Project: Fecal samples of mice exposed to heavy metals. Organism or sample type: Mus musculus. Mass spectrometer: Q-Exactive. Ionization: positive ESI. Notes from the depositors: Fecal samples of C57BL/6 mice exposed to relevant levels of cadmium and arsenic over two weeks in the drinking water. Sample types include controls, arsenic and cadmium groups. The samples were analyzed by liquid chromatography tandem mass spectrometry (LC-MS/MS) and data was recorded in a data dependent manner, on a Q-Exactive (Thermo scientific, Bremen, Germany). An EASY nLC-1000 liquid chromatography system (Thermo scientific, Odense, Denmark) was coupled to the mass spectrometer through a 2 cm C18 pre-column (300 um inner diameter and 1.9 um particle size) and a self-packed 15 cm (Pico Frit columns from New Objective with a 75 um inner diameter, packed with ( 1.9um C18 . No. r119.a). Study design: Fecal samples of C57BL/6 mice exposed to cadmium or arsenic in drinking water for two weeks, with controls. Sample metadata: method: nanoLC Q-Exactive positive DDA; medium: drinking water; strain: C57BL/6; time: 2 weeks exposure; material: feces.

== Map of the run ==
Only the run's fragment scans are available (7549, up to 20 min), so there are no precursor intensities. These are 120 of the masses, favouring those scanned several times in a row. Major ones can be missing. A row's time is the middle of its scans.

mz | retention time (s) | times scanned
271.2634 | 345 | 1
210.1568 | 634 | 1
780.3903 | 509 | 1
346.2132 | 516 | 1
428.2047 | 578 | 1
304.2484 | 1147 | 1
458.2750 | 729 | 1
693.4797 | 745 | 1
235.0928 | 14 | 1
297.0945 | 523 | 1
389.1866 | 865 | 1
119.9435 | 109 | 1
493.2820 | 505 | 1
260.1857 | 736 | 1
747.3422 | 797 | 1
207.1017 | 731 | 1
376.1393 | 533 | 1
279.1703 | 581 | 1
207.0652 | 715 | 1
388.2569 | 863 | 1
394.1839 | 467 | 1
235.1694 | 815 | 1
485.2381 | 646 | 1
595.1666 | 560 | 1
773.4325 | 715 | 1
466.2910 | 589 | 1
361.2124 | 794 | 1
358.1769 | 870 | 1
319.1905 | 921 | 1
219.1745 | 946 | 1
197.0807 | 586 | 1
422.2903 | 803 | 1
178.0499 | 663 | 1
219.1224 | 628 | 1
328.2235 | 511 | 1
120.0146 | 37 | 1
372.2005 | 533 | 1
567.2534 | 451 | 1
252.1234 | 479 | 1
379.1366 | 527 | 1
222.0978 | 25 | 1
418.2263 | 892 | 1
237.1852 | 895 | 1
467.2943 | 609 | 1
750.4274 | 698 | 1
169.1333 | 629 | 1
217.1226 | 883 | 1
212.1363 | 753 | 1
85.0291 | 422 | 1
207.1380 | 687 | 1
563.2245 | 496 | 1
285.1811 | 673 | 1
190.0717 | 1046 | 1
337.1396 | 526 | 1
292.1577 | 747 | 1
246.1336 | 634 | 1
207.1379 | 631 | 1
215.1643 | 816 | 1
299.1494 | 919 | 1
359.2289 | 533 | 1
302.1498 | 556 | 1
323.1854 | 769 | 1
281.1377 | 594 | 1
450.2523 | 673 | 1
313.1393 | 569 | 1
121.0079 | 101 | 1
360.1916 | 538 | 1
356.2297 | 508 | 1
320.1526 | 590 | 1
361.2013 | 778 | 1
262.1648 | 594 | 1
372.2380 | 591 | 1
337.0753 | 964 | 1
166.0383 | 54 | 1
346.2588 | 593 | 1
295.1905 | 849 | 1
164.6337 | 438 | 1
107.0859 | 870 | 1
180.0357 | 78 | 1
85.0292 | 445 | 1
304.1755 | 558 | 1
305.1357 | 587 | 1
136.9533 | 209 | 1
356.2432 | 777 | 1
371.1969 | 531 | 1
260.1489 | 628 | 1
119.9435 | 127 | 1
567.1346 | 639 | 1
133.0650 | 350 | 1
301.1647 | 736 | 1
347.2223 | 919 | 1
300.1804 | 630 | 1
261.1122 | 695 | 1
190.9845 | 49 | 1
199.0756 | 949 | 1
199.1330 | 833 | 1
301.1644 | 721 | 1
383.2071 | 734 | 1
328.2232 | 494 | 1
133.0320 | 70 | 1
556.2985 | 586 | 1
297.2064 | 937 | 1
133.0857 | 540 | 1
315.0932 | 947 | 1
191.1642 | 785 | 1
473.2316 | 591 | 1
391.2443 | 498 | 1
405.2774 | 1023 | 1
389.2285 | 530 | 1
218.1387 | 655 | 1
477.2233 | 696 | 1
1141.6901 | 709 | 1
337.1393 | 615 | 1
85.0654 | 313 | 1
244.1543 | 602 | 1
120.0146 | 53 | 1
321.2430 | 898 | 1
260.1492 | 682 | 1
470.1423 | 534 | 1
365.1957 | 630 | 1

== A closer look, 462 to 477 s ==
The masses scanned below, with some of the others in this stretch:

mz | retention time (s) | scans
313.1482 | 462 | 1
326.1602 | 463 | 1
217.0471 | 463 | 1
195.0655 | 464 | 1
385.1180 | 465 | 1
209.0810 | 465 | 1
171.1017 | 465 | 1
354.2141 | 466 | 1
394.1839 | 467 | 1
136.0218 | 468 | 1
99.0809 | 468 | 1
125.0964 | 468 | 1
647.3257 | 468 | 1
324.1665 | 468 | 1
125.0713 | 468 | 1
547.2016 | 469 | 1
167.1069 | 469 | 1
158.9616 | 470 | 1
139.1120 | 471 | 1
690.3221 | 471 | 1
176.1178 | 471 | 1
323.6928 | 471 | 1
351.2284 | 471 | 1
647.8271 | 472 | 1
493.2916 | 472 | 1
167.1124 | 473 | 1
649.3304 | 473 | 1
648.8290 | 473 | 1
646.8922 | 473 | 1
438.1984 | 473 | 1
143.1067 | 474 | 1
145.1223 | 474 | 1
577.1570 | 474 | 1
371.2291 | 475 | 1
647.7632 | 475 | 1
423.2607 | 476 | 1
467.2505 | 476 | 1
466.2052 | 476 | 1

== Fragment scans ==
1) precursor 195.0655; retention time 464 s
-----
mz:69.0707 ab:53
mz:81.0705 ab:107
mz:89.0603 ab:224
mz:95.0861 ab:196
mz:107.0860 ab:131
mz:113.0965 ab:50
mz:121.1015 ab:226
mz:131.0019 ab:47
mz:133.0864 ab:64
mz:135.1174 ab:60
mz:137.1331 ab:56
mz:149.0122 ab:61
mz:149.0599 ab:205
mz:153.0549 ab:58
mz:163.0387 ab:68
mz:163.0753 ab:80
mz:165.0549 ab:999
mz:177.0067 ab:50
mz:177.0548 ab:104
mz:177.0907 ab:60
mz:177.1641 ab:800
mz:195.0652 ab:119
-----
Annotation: C10H11O4+; most likely C10H10O4 as [M+H]+. No structure assigned. Estimated probability 0.76.
Peaks: 81.0705 C6H9+ | 95.0861 C7H11+ loss of C3O4 | 107.0860 C8H11+ loss of C2O4 | 149.0599 C9H9O2+ loss of CH2O2 | 153.0549 C8H9O3+ loss of C2H2O | 163.0387 C9H7O3+ loss of CH4O | 165.0549 C9H9O3+ loss of CH2O | 177.0548 C10H9O3+ loss of H2O | 195.0652 precursor

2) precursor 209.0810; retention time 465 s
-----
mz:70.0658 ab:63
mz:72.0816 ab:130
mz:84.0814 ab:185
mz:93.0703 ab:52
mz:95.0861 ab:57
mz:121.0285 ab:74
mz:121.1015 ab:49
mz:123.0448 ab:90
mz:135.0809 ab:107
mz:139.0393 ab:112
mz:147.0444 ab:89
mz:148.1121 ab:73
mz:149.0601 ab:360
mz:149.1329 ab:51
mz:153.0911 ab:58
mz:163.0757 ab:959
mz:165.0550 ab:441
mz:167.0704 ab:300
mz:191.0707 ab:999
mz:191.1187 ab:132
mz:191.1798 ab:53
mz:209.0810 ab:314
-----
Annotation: Precursor loses H2O to 191.0707, C2H2O to 167.0704, CH2O2 to 163.0757, C2H4O2 to 149.0601. Fragments with one fitting formula: 135.0809 C9H11O+, 123.0448 C7H7O2+, 95.0861 C7H11+, 93.0703 C7H9+, 72.0816 C4H10N+, 70.0658 C4H8N+. Formula: undetermined. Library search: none.

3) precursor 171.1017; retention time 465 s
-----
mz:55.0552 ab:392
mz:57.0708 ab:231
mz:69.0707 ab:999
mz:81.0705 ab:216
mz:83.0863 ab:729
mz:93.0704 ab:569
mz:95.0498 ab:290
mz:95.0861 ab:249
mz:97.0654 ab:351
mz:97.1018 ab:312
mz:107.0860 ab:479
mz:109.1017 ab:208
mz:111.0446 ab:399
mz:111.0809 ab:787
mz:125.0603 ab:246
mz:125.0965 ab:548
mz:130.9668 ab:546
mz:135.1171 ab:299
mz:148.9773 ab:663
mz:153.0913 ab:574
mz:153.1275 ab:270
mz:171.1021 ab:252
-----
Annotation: The ion is C9H15O3+. Estimated probability 1.00.
Peaks: 55.0552 C4H7+ | 57.0708 C4H9+ | 69.0707 C5H9+ | 81.0705 C6H9+ loss of C3H6O3 | 83.0863 C6H11+ loss of C3H4O3 | 93.0704 C7H9+ loss of C2H6O3 | 95.0498 C6H7O+ loss of C3H8O2 | 95.0861 C7H11+ loss of C2H4O3 | 97.0654 C6H9O+ loss of C3H6O2 | 97.1018 C7H13+ loss of C2H2O3 | 107.0860 C8H11+ loss of CH2O2 + H2O | 109.1017 C8H13+ loss of CH2O3 | 111.0446 C6H7O2+ loss of C3H8O | 111.0809 C7H11O+ loss of C2H4O2 | 125.0603 C7H9O2+ loss of C2H6O | 125.0965 C8H13O+ loss of CH2O2 | 153.0913 C9H13O2+ loss of H2O | 171.1021 precursor

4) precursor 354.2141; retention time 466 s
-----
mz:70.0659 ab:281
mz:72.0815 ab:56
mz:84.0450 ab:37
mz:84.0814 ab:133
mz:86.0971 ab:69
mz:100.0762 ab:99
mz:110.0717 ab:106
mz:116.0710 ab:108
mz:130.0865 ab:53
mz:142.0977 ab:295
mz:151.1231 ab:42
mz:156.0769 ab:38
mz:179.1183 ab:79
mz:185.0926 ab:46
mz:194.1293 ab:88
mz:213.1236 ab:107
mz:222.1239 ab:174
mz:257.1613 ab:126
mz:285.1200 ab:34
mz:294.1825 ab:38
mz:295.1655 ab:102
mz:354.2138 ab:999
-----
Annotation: C16H28N5O4+; most likely C16H27N5O4 as [M+H]+. No structure assigned. Estimated probability 0.98.
Peaks: 70.0659 C4H8N+ | 72.0815 C4H10N+ | 84.0450 C4H6NO+ | 84.0814 C5H10N+ | 86.0971 C5H12N+ | 100.0762 C5H10NO+ | 110.0717 C5H8N3+ | 116.0710 C5H10NO2+ | 130.0865 C6H12NO2+ | 142.0977 C6H12N3O+ | 151.1231 C9H15N2+ | 156.0769 C6H10N3O2+ | 179.1183 C10H15N2O+ | 185.0926 C8H13N2O3+ | 194.1293 C10H16N3O+ | 213.1236 C10H17N2O3+ | 222.1239 C11H16N3O2+ | 257.1613 C11H21N4O3+ loss of C5H7NO | 294.1825 C15H24N3O3+ loss of CH4N2O | 295.1655 C15H23N2O4+ loss of CH5N3 | 354.2138 precursor

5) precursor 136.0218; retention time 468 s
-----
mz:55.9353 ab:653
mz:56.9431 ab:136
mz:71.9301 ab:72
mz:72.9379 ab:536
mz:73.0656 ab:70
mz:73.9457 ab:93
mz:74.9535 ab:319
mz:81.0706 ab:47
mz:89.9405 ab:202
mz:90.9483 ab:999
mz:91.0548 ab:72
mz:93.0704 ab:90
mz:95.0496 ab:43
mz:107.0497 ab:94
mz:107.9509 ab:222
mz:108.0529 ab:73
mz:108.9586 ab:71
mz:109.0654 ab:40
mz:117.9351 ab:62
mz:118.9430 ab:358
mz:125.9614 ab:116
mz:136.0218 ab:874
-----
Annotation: Likely inorganic or metal-containing ion. Estimated probability 0.80.

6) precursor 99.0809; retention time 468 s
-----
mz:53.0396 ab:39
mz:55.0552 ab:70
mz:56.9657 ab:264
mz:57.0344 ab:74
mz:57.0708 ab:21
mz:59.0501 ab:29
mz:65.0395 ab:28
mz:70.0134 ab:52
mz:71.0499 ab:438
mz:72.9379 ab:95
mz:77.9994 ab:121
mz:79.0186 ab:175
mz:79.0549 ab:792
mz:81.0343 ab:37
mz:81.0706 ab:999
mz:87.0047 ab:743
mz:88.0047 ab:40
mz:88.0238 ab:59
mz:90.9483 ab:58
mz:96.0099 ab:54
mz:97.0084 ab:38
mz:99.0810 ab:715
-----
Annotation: The ion is C6H11O+.

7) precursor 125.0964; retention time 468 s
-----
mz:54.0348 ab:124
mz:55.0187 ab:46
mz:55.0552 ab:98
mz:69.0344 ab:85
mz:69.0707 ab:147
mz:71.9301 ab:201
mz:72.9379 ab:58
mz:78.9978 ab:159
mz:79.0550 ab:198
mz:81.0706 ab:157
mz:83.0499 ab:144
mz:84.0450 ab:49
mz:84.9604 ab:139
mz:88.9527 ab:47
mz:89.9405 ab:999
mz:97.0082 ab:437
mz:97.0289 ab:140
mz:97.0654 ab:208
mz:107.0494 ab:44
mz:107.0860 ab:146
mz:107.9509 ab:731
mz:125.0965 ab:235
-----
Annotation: Tentative composition C8H13O+. This ion alone may not settle the call. Some main peaks are unassigned, so the spectrum may be mixed.

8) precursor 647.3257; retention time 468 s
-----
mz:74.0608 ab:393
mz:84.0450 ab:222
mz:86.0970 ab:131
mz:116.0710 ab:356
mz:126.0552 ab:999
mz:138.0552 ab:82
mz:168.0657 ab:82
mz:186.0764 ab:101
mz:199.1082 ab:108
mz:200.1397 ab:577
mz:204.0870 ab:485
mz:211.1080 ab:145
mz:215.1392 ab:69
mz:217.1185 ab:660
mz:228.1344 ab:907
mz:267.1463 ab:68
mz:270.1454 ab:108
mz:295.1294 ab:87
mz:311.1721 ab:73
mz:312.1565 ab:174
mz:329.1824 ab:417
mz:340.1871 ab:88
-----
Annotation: The ion is C27H47N6O12+. Estimated probability 1.00. Class: Carboxylic acids and derivatives.
Peaks: 74.0608 C3H8NO+ | 84.0450 C4H6NO+ | 86.0970 C5H12N+ | 116.0710 C5H10NO2+ | 126.0552 C6H8NO2+ | 138.0552 C7H8NO2+ | 168.0657 C8H10NO3+ | 186.0764 C8H12NO4+ | 199.1082 C9H15N2O3+ | 200.1397 C9H18N3O2+ | 204.0870 C8H14NO5+ | 211.1080 C10H15N2O3+ | 215.1392 C10H19N2O3+ | 217.1185 C9H17N2O4+ | 228.1344 C10H18N3O3+ | 267.1463 C12H19N4O3+ | 270.1454 C12H20N3O4+ | 295.1294 C14H19N2O5+ | 312.1565 C14H22N3O5+ | 340.1871 C16H26N3O5+

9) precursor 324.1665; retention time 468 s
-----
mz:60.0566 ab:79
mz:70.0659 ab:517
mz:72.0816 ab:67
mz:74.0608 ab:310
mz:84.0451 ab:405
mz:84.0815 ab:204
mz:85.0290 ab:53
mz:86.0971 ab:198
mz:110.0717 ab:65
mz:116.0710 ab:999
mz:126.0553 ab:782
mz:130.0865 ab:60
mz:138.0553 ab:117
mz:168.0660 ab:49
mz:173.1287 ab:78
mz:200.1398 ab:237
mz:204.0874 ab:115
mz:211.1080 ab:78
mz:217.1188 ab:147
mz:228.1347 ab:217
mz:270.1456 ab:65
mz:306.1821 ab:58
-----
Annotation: Fragments with one fitting formula: 116.0710 C5H10NO2+, 110.0717 C5H8N3+, 86.0971 C5H12N+, 85.0290 C4H5O2+, 84.0815 C5H10N+, 84.0451 C4H6NO+, 74.0608 C3H8NO+, 72.0816 C4H10N+, 70.0659 C4H8N+. Possible markers: 86.0971 (leucine or isoleucine immonium), 84.0815 (lysine or pipecolate immonium), 84.0451 (glutamate or glutamine fragment). Formula candidates: C14H22N5O4+, score 0.38; C13H26NO8+, score 0.15. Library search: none.

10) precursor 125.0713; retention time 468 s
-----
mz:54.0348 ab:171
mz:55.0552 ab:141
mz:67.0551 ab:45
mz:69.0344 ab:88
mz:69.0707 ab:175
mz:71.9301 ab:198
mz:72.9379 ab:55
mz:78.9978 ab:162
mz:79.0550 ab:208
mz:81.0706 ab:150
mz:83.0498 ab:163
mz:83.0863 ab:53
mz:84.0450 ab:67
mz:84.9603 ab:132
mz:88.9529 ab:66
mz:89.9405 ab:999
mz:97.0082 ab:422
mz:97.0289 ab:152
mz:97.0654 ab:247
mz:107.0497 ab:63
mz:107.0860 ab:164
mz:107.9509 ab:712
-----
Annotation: Tentative composition C6H9N2O+. This spectrum alone may not be enough to confirm it. Some main peaks are unassigned, so the spectrum may be mixed.

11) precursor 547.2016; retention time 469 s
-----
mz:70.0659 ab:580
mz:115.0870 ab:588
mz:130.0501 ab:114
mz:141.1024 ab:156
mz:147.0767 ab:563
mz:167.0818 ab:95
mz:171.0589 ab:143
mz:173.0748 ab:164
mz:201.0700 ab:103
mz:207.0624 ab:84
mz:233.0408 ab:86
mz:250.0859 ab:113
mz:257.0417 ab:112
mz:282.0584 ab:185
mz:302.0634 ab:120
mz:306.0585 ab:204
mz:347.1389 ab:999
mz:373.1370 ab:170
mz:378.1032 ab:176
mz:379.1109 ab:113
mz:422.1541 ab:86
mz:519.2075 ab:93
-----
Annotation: Fragments with one fitting formula: 147.0767 C5H11N2O3+, 130.0501 C5H8NO3+, 115.0870 C5H11N2O+, 70.0659 C4H8N+. Possible markers: 70.0659 (proline immonium). Formula: undetermined. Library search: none.

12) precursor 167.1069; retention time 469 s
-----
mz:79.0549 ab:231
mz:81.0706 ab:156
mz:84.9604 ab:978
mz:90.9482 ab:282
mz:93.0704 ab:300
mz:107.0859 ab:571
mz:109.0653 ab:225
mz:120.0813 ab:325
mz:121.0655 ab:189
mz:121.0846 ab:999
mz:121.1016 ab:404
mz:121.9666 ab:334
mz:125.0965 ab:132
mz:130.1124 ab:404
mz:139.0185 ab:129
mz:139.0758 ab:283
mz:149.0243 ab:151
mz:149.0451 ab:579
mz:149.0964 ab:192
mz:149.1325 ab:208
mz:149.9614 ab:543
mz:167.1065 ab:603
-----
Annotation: Precursor loses H2O to 149.0964, C2H4 to 139.0758, CH2O2 to 121.1016, C2H4O2 to 107.0859. Fragments with one fitting formula: 125.0965 C8H13O+, 121.1016 C9H13+, 121.0655 C8H9O+, 120.0813 C8H10N+, 109.0653 C7H9O+, 107.0859 C8H11+, 93.0704 C7H9+, 81.0706 C6H9+, 79.0549 C6H7+. Possible markers: 120.0813 (phenylalanine immonium). Formula: undetermined. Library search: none.

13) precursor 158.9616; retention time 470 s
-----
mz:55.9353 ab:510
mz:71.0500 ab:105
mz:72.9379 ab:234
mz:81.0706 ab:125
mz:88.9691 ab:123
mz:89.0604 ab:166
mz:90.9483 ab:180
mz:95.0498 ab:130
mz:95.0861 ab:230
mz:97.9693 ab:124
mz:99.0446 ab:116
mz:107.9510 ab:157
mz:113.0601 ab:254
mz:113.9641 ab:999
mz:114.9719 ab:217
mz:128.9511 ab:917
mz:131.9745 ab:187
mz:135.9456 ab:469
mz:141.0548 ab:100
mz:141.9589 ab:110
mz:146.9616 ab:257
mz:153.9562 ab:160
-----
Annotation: Likely salt cluster ion. Estimated probability 0.80.

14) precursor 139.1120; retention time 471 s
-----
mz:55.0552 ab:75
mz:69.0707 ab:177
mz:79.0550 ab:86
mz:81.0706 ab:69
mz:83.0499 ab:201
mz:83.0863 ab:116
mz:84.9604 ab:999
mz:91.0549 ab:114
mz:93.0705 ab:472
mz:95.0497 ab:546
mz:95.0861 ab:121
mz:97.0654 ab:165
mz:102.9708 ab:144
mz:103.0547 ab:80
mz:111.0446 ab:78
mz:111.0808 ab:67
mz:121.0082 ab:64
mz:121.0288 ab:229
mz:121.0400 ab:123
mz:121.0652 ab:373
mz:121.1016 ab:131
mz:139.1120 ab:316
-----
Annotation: The ion is C9H15O+. Estimated probability 1.00.
Peaks: 55.0552 C4H7+ loss of C5H8O | 69.0707 C5H9+ loss of C4H6O | 79.0550 C6H7+ loss of C3H8O | 81.0706 C6H9+ loss of C3H6O | 83.0499 C5H7O+ loss of C4H8 | 83.0863 C6H11+ loss of C3H4O | 91.0549 C7H7+ | 93.0705 C7H9+ loss of C2H6O | 95.0497 C6H7O+ loss of C3H8 | 95.0861 C7H11+ loss of C2H4O | 97.0654 C6H9O+ loss of C3H6 | 111.0808 C7H11O+ loss of C2H4 | 121.1016 C9H13+ loss of H2O | 139.1120 precursor

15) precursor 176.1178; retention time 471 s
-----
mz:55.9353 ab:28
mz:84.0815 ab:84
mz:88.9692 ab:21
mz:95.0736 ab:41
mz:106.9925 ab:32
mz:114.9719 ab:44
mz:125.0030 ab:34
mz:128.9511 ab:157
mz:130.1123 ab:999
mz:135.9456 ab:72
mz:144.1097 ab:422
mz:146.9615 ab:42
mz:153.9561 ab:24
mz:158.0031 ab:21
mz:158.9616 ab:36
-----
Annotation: Precursor loses CH2O2 to 130.1123. Fragments with one fitting formula: 84.0815 C5H10N+. Formula: undetermined. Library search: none.

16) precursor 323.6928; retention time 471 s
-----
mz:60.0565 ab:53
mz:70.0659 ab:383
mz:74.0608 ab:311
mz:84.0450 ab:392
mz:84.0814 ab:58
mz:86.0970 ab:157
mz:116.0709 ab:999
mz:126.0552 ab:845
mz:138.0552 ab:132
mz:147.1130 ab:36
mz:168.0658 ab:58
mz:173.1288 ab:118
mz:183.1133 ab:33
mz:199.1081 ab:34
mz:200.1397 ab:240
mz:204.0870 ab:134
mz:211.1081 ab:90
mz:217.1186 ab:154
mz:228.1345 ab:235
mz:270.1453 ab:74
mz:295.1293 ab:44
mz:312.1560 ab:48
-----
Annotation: Fragments with one fitting formula: 116.0709 C5H10NO2+, 86.0970 C5H12N+, 84.0814 C5H10N+, 84.0450 C4H6NO+, 74.0608 C3H8NO+, 70.0659 C4H8N+. Possible markers: 86.0970 (leucine or isoleucine immonium), 84.0450 (glutamate or glutamine fragment), 70.0659 (proline immonium). Formula: undetermined. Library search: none.

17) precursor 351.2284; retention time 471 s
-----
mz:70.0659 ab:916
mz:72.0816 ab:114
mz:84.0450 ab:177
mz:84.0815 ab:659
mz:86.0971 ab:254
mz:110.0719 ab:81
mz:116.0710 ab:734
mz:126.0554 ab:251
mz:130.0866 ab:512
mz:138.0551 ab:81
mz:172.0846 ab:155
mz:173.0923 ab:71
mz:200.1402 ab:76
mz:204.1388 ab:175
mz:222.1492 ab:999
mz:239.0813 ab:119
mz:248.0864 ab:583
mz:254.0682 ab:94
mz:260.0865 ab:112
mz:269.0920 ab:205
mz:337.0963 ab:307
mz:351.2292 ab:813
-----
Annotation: C19H31N2O4+; most likely C19H30N2O4 as [M+H]+. No structure assigned. Estimated probability 0.70.
Peaks: 70.0659 C4H8N+ | 72.0816 C4H10N+ | 84.0450 C4H6NO+ | 84.0815 C5H10N+ | 86.0971 C5H12N+ | 116.0710 C5H10NO2+ | 126.0554 C6H8NO2+ | 130.0866 C6H12NO2+ | 138.0551 C7H8NO2+ | 173.0923 C7H13N2O3+ | 204.1388 C13H18NO+ | 222.1492 C13H20NO2+ | 351.2292 precursor

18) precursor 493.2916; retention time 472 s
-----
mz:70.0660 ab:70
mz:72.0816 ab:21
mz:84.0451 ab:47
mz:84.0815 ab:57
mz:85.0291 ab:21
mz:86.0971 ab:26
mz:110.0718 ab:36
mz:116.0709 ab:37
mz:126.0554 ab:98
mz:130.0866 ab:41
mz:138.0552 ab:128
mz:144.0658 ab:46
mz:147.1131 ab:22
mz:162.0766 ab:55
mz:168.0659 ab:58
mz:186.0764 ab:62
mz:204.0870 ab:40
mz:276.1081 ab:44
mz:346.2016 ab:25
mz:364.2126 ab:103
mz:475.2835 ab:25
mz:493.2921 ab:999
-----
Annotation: Precursor loses H2O to 475.2835. Formula candidates: C26H41N2O7+, score 0.87. The first would be C26H40N2O7 as [M+H]+. Under C26H41N2O7+: assigned ions: 475.2835 C26H39N2O6+, 364.2126 C20H30NO5+, 346.2016 C20H28NO4+, 276.1081 C11H18NO7+, 204.0870 C8H14NO5+, 186.0764 C8H12NO4+, 168.0659 C8H10NO3+, 162.0766 C6H12NO4+, 147.1131 C6H15N2O2+, 144.0658 C6H10NO3+, 138.0552 C7H8NO2+, 130.0866 C6H12NO2+, 126.0554 C6H8NO2+, 116.0709 C5H10NO2+, 86.0971 C5H12N+, 85.0291 C4H5O2+, 84.0815 C5H10N+, 84.0451 C4H6NO+, 72.0816 C4H10N+, 70.0660 C4H8N+. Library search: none.

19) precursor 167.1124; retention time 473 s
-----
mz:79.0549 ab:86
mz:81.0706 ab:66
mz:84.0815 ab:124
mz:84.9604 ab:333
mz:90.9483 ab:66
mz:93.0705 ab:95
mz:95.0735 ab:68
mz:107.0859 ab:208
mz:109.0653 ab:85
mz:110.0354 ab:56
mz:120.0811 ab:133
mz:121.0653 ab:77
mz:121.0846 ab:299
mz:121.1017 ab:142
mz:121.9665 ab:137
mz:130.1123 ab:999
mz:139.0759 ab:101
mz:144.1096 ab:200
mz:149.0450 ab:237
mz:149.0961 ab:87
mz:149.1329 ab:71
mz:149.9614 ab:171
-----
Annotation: Formula: undetermined. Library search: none.

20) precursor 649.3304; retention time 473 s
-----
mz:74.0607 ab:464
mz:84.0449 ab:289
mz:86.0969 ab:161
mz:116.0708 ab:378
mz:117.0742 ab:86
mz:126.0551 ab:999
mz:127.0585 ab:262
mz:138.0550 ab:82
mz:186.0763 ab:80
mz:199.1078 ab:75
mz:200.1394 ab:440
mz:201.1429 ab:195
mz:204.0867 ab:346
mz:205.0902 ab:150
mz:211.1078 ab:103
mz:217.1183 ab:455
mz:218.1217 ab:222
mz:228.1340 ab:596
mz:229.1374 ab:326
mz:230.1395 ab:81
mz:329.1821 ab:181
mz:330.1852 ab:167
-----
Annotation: Tentative composition C27H47N6O12+. The selected precursor is its M+2 isotope peak. Estimated probability 0.56.

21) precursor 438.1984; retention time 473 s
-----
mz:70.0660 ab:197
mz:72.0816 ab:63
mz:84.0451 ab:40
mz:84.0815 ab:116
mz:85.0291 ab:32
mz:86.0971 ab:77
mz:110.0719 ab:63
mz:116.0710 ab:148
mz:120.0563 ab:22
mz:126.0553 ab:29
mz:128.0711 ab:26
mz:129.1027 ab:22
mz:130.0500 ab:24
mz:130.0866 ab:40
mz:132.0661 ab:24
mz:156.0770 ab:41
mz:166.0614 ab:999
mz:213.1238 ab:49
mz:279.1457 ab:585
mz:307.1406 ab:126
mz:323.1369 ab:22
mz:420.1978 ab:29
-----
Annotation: Fragments with one fitting formula: 116.0710 C5H10NO2+, 86.0971 C5H12N+, 84.0815 C5H10N+, 72.0816 C4H10N+, 70.0660 C4H8N+. Possible markers: 70.0660 (proline immonium). Formula: undetermined. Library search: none.

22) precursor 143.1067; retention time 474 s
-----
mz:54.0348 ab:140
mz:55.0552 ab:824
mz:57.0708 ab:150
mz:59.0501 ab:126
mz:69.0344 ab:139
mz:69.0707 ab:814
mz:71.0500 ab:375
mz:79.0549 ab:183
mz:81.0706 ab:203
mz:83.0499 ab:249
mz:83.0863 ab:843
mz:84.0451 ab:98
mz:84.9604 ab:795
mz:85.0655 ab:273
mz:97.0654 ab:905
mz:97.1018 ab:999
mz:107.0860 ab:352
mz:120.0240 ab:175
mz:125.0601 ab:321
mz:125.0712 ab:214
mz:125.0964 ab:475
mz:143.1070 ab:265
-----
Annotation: C8H15O2+; most likely C8H14O2 as [M+H]+. No structure assigned. Estimated probability 0.84.
Peaks: 55.0552 C4H7+ loss of C4H8O2 | 57.0708 C4H9+ loss of C4H6O2 | 59.0501 C3H7O+ loss of C5H8O | 69.0344 C4H5O+ loss of C4H10O | 69.0707 C5H9+ loss of C3H6O2 | 71.0500 C4H7O+ loss of C4H8O | 79.0549 C6H7+ | 81.0706 C6H9+ loss of C2H6O2 | 83.0499 C5H7O+ loss of C3H8O | 83.0863 C6H11+ loss of C2H4O2 | 85.0655 C5H9O+ loss of C3H6O | 97.0654 C6H9O+ loss of C2H6O | 97.1018 C7H13+ loss of CH2O2 | 107.0860 C8H11+ loss of 2 H2O | 125.0964 C8H13O+ loss of H2O | 143.1070 precursor

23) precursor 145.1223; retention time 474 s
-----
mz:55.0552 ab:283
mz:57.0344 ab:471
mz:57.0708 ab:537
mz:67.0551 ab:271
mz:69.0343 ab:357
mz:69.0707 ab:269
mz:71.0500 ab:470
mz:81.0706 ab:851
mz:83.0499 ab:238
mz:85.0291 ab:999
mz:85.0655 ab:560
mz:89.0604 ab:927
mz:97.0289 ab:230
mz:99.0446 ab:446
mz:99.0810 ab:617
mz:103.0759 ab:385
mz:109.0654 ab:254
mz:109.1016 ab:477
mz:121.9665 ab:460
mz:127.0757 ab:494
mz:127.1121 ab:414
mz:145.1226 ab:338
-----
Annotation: C8H17O2+; most likely C8H16O2 as [M+H]+. No structure assigned. Estimated probability 0.96.
Peaks: 55.0552 C4H7+ loss of C4H10O2 | 57.0344 C3H5O+ loss of C5H12O | 57.0708 C4H9+ loss of C4H8O2 | 67.0551 C5H7+ | 69.0343 C4H5O+ | 69.0707 C5H9+ loss of C3H8O2 | 71.0500 C4H7O+ loss of C4H10O | 81.0706 C6H9+ | 83.0499 C5H7O+ | 85.0655 C5H9O+ loss of C3H8O | 99.0810 C6H11O+ loss of C2H6O | 103.0759 C5H11O2+ loss of C3H6 | 109.1016 C8H13+ loss of 2 H2O | 127.1121 C8H15O+ loss of H2O | 145.1226 precursor
Structure candidates for C8H16O2 [M+H]+, most likely first: octanoate, CCCCCCCC(=O)O (0.25) | 5-Methylheptanoic acid, CCC(C)CCCC(=O)O (0.05) | none of these (0.70)

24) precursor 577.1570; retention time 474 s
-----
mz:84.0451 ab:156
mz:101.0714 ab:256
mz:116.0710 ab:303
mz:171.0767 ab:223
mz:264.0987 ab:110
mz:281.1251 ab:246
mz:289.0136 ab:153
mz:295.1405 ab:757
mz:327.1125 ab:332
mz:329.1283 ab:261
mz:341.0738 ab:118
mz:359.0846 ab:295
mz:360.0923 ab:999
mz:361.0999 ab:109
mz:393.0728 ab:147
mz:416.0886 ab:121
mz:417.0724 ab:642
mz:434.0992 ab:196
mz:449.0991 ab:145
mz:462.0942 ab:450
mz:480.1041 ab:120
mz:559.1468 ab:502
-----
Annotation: Precursor loses H2O to 559.1468. Fragments with one fitting formula: 171.0767 C7H11N2O3+, 116.0710 C5H10NO2+, 101.0714 C4H9N2O+, 84.0451 C4H6NO+. Possible markers: 84.0451 (glutamate or glutamine fragment). Formula candidates: C28H25N4O10+, score 0.24. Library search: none.

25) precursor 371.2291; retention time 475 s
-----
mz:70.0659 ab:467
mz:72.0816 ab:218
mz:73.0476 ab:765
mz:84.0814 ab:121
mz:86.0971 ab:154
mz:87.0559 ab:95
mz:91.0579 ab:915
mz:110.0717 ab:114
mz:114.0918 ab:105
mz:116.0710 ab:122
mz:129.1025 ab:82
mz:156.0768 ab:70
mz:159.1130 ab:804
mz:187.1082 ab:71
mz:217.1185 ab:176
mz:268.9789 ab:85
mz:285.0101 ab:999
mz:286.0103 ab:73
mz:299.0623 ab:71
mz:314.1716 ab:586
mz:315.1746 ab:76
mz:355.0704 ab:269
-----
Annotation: Fragments with one fitting formula: 156.0768 C6H10N3O2+, 116.0710 C5H10NO2+, 114.0918 C6H12NO+, 110.0717 C5H8N3+, 87.0559 C3H7N2O+, 86.0971 C5H12N+, 84.0814 C5H10N+, 72.0816 C4H10N+, 70.0659 C4H8N+. Possible markers: 86.0971 (leucine or isoleucine immonium), 70.0659 (proline immonium). Formula: undetermined. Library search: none.

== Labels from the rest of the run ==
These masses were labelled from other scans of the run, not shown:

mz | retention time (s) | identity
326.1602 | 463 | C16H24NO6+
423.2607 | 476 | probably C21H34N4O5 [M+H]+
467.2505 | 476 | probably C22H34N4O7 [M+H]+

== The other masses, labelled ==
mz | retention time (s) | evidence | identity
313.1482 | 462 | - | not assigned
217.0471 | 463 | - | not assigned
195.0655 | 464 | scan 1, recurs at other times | probably C10H10O4 [M+H]+ (perhaps background, or a peak's tail)
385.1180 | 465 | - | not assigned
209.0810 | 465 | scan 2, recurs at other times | not assigned (perhaps background, or a peak's tail)
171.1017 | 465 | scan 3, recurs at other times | C9H15O3+ (perhaps background, or a peak's tail)
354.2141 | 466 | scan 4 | probably C16H27N5O4 [M+H]+
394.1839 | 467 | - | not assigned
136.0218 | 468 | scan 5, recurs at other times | probably an inorganic or metal-containing ion (perhaps background, or a peak's tail)
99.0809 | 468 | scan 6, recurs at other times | probably C6H11O+ (perhaps background, or a peak's tail)
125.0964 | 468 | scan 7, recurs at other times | tentatively C8H13O+ (the spectrum may be mixed) (perhaps background, or a peak's tail)
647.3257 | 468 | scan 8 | C27H47N6O12+
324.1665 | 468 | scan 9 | not assigned
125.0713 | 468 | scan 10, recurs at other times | tentatively C6H9N2O+ (the spectrum may be mixed) (perhaps background, or a peak's tail)
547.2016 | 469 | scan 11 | not assigned
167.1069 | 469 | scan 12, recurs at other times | not assigned (perhaps background, or a peak's tail)
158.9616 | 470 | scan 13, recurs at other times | probably a salt cluster ion (perhaps background, or a peak's tail)
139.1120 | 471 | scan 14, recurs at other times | C9H15O+ (perhaps background, or a peak's tail)
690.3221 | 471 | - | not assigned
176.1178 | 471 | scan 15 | not assigned
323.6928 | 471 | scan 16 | not assigned
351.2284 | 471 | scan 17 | probably C19H30N2O4 [M+H]+
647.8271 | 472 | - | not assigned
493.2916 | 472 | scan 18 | not assigned
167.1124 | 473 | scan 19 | not assigned
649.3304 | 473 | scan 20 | perhaps an isotope peak of C27H47N6O12+
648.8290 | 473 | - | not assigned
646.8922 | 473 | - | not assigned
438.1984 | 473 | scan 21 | not assigned
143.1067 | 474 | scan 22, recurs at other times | probably C8H14O2 [M+H]+ (perhaps background, or a peak's tail)
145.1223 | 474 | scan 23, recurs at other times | probably C8H16O2 [M+H]+ (perhaps background, or a peak's tail)
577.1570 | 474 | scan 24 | not assigned
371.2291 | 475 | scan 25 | not assigned
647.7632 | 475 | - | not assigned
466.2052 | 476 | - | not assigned